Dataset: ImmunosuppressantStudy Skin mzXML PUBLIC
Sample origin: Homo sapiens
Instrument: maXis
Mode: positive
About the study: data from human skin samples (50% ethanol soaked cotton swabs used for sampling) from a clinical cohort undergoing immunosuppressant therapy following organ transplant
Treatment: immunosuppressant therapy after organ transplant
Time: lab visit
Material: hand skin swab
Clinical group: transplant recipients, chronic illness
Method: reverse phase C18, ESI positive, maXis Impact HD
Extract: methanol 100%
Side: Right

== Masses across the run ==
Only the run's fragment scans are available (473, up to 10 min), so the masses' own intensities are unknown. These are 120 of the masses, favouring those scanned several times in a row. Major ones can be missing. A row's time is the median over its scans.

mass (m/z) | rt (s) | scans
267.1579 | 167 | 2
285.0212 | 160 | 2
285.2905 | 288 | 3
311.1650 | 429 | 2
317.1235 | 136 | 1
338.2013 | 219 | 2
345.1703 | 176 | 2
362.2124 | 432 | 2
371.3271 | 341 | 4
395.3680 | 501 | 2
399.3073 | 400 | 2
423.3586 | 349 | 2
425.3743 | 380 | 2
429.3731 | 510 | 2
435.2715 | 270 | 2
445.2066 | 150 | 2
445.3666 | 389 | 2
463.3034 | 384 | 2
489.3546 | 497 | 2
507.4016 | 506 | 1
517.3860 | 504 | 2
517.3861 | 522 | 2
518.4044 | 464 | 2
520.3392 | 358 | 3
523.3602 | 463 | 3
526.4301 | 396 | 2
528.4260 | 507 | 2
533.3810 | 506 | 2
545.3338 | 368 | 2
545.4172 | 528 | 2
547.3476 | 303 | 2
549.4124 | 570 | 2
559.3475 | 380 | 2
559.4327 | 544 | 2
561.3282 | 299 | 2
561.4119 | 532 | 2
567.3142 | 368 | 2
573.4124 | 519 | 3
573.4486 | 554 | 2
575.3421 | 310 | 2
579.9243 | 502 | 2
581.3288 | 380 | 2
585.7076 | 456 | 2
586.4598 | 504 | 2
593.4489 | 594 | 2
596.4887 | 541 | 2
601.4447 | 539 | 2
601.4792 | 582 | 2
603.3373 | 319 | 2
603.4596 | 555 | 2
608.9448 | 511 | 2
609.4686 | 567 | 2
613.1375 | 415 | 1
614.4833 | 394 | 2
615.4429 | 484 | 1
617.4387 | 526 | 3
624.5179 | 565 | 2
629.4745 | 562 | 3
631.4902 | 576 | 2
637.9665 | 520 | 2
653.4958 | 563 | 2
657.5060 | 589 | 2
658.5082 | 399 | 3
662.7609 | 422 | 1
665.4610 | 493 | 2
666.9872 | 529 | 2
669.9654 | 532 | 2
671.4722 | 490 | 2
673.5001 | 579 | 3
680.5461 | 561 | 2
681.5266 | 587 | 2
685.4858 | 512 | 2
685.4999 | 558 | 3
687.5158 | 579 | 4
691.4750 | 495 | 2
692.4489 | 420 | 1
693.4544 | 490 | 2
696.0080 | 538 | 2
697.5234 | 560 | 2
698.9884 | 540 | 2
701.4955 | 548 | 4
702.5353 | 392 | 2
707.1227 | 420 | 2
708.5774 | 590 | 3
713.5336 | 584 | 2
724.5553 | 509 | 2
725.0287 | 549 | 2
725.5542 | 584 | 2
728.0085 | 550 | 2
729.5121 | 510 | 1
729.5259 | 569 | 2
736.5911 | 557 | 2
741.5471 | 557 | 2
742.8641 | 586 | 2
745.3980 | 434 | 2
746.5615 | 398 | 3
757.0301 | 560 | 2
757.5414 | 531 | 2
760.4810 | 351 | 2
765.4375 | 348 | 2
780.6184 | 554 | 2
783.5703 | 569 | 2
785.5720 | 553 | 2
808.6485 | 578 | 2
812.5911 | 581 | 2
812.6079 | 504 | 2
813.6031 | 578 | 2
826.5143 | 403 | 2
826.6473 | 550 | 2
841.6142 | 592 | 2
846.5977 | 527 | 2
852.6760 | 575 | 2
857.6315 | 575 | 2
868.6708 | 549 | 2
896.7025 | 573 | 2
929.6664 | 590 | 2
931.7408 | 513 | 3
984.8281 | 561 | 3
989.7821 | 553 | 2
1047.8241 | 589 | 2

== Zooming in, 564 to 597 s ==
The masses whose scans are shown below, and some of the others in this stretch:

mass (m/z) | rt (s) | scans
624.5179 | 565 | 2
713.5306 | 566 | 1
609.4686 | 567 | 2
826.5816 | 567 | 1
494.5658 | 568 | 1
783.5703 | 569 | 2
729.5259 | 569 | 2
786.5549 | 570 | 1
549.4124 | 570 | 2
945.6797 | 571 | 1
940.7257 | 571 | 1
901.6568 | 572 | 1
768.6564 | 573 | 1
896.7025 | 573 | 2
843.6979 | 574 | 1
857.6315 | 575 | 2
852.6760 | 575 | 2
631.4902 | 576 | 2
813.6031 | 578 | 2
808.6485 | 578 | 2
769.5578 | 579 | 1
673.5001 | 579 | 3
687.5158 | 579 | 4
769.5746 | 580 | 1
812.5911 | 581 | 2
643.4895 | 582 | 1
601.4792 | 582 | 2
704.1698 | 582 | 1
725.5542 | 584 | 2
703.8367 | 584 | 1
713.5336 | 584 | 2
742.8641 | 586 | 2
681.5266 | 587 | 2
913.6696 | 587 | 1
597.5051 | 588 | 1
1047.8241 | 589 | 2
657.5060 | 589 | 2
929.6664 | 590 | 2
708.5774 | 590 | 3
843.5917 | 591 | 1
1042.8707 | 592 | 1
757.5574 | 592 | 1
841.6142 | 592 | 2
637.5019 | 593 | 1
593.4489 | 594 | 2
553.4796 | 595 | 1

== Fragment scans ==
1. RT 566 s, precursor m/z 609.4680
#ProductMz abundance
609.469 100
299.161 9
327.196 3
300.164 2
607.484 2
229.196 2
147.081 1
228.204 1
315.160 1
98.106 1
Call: No formula scored well. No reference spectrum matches.

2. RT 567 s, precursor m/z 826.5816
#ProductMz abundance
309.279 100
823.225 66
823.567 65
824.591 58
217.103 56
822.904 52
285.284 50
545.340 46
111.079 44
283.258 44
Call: No formula scored well. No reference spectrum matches.

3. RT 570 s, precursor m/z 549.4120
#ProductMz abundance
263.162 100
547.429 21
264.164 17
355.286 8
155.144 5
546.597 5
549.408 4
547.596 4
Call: C31H58NaO6+; most likely C31H58O6 as [M+Na]+. No structure assigned. Likely class: Glycerolipids.

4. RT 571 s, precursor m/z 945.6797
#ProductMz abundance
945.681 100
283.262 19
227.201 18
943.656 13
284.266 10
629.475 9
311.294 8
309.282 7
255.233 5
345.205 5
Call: Composition C50H98NaO14+; not identified further. Another ion of the same compound would help confirm this.

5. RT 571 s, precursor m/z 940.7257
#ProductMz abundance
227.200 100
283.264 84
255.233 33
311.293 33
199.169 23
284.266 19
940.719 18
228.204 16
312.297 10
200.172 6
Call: Fragments: 311.293 C20H39O2+, 283.264 C18H35O2+, 255.233 C16H31O2+, 227.200 C14H27O2+. Tentatively CCCCCCCCCCCCCCCC(=O)OCCOCCOCCOCCOCCOCCOCCOCCOCCOCCOCCOC(=O)CCCCCCCCCCC or a related isomer (C50H98O14, [M+NH4]+). Likely class: Glycerolipids.

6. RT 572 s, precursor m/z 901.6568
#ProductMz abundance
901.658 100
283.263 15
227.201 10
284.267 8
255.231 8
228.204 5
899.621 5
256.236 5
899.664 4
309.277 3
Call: Tentatively CCCCCCCCCCCCCCCC(=O)OCCOCCOCCOCCOCCOCCOCCOCCOCCOCCOC(=O)CCCCCCCCCCC or a related isomer (C48H94O13, [M+Na]+). Another ion of the same compound would help confirm this.

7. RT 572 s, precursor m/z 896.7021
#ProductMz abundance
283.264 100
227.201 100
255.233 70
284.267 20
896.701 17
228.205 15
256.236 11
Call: Elutes with scan 6, and the two masses fit one molecule, C48H94O13, as [M+Na]+ there and [M+NH4]+ here. Fragment formulas: 283.264 C18H35O2+, 255.233 C16H31O2+, 227.201 C14H27O2+. Tentatively CCCCCCCCCCCCCCCC(=O)OCCOCCOCCOCCOCCOCCOCCOCCOCCOCCOC(=O)CCCCCCCCCCC or a related isomer (C48H94O13, [M+NH4]+). Likely class: Glycerolipids.

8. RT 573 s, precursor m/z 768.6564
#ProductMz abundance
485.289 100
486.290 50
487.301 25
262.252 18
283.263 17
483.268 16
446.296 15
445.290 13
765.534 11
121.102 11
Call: Composition C42H90NO10+; not identified further. This scan alone may not settle the call. Some main peaks are unassigned, so the spectrum may be mixed.

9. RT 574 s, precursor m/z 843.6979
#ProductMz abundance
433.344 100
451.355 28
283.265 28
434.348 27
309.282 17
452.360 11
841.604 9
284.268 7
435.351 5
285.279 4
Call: Tentative composition C58H92NaO2+. This scan alone may not settle the call.

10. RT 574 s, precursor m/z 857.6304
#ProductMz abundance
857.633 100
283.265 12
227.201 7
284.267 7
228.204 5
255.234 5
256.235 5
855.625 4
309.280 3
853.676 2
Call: Tentatively CCCCCCCCCCCCCCCC(=O)OCCOCCOCCOCCOCCOCCOCCOCCOCCOC(=O)CCCCCCCCCCC or a related isomer (C46H90O12, [M+Na]+).

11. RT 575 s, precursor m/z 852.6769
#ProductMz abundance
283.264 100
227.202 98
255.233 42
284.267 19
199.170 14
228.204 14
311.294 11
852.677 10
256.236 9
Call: Appears at about the same time as scan 10, and together they fit one molecule, C46H90O12, as [M+Na]+ there and [M+NH4]+ here. So this ion is probably C46H94NO12+.
Structure candidates for C46H90O12 [M+NH4]+, most likely first:
  CCCCCCCCCCCCCCCC(=O)OCCOCCOCCOCCOCCOCCOCCOCCOCCOC(=O)CCCCCCCCCCC 0.48
  CCCCCCCCCCCCCC(=O)OCCOCCOCCOCCOCCOCCOCCOCCOCCOC(=O)CCCCCCCCCCCCC (in silico) 0.06
  other 0.46

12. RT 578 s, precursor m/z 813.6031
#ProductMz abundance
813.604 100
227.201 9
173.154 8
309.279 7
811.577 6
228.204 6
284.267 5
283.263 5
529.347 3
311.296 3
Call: C44H86NaO11+; most likely C44H86O11 as [M+Na]+. No structure assigned. Another ion of the same compound would help confirm this.

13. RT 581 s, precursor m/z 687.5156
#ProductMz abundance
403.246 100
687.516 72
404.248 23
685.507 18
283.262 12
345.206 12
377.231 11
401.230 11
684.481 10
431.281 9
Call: Tentative composition C42H71O7+. This scan alone may not settle the call.

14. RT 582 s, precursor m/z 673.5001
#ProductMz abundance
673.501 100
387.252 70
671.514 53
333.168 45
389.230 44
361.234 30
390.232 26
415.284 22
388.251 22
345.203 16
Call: No formula scored well. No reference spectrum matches.

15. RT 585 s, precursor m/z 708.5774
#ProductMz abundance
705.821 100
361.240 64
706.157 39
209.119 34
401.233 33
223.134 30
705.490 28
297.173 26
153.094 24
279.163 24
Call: No formula scored well. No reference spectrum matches.

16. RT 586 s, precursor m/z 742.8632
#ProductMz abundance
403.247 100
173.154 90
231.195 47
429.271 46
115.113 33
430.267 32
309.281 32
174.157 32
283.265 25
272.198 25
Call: Small ions: 173.154 C10H21O2+, 115.113 C7H15O+. No formula scored well. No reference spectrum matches.

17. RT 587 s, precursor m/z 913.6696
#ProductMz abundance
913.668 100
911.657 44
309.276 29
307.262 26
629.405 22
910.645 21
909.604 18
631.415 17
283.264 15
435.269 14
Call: Tentative composition C50H98KO11+. Another ion of the same compound would help confirm this.

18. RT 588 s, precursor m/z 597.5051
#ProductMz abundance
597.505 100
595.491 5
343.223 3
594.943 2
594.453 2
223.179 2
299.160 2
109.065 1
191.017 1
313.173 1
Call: Tentative composition C34H70NaO6+. Another ion of the same compound would help confirm this.

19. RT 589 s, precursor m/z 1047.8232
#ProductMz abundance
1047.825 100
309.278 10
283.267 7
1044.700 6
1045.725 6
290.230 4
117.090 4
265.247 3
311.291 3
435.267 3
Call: Tentative composition C57H116NaO14+. Another ion of the same compound would help confirm this.

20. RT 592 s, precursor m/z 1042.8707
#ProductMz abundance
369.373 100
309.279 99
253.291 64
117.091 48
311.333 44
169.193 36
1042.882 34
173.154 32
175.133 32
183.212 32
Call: C57H120NO14+; most likely C57H116O14 as [M+NH4]+. No structure assigned. This scan alone may not settle the call.

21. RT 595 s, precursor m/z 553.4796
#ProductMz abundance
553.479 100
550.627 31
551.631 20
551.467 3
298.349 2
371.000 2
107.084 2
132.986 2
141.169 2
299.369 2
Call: Composition C32H66NaO5+; not identified further. Another ion of the same compound would help confirm this.

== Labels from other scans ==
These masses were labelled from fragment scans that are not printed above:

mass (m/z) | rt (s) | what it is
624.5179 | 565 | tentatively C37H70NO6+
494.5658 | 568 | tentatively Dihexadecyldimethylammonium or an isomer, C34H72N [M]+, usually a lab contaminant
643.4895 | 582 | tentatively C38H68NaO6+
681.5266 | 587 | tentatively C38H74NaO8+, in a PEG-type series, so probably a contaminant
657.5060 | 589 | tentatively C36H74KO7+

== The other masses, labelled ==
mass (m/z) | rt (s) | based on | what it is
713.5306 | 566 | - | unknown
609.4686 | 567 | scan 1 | unknown
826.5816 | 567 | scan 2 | unknown
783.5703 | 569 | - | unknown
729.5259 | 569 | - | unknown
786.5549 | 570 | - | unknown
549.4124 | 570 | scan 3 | probably C31H58O6 [M+Na]+
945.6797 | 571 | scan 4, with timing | probably [M+Na]+ of the molecule that gives 940.7257 (C50H98O14), usually a lab contaminant
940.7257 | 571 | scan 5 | tentatively CCCCCCCCCCCCCCCC(=O)OCCOCCOCCOCCOCCOCCOCCOCCOCCOCCOCCOC(=O)CCCCCCCCCCC or an isomer, C50H98O14 [M+NH4]+, usually a lab contaminant
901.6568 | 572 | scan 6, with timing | probably [M+Na]+ of the molecule that gives 896.7025 (C48H94O13), usually a lab contaminant
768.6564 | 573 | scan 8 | probably C42H90NO10+ (the spectrum may be mixed)
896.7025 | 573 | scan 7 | tentatively CCCCCCCCCCCCCCCC(=O)OCCOCCOCCOCCOCCOCCOCCOCCOCCOCCOC(=O)CCCCCCCCCCC or an isomer, C48H94O13 [M+NH4]+, usually a lab contaminant
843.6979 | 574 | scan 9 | tentatively C58H92NaO2+
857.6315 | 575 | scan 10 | tentatively CCCCCCCCCCCCCCCC(=O)OCCOCCOCCOCCOCCOCCOCCOCCOCCOC(=O)CCCCCCCCCCC or an isomer, C46H90O12 [M+Na]+, usually a lab contaminant
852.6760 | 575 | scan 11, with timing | probably [M+NH4]+ of the molecule that gives 857.6315 (C46H90O12), usually a lab contaminant
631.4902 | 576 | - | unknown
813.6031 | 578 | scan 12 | probably C44H86O11 [M+Na]+, in a PEG-type series, so probably a contaminant
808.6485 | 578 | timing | probably [M+NH4]+ of the molecule that gives 813.6031 (C44H86O11), in a PEG-type series, so probably a contaminant
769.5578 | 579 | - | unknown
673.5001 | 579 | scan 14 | unknown
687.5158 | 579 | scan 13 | tentatively C42H71O7+
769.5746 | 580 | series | probably a PEG-type polymer or detergent, one of a series 44.026 Da apart in neutral mass
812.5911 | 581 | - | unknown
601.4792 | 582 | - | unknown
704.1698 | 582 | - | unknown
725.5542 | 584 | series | probably a PEG-type polymer or detergent, one of a series 44.026 Da apart in neutral mass
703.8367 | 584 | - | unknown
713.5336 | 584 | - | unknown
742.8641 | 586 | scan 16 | unknown
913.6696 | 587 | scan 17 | tentatively C50H98KO11+
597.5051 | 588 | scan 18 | tentatively C34H70NaO6+
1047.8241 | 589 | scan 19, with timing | probably [M+Na]+ of the molecule that gives 1042.8707 (C57H116O14)
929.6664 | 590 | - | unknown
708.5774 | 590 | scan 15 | unknown
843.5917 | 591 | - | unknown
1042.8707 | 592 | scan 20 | probably C57H116O14 [M+NH4]+
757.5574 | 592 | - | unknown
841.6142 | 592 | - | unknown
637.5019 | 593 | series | probably a PEG-type polymer or detergent, one of a series 44.026 Da apart in neutral mass
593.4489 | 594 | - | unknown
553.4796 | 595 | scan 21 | probably C32H66NaO5+

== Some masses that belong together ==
- At 571 s, 2 masses probably come from one molecule, tentatively CCCCCCCCCCCCCCCC(=O)OCCOCCOCCOCCOCCOCCOCCOCCOCCOCCOCCOC(=O)CCCCCCCCCCC or an isomer (C50H98O14), usually a lab contaminant: 940.7257 [M+NH4]+ and 945.6797 [M+Na]+.
- At 573 s, 2 masses probably come from one molecule, tentatively CCCCCCCCCCCCCCCC(=O)OCCOCCOCCOCCOCCOCCOCCOCCOCCOCCOC(=O)CCCCCCCCCCC or an isomer (C48H94O13), usually a lab contaminant: 896.7025 [M+NH4]+ and 901.6568 [M+Na]+.
- At 575 s, 2 masses probably come from one molecule, tentatively CCCCCCCCCCCCCCCC(=O)OCCOCCOCCOCCOCCOCCOCCOCCOCCOC(=O)CCCCCCCCCCC or an isomer (C46H90O12), usually a lab contaminant: 857.6315 [M+Na]+ and 852.6760 [M+NH4]+.
- At 578 s, 2 masses probably come from one molecule, C44H86O11, in a PEG-type series, so probably a contaminant: 813.6031 [M+Na]+ and 808.6485 [M+NH4]+.
- At 592 s, 2 masses probably come from one molecule, C57H116O14: 1042.8707 [M+NH4]+ and 1047.8241 [M+Na]+.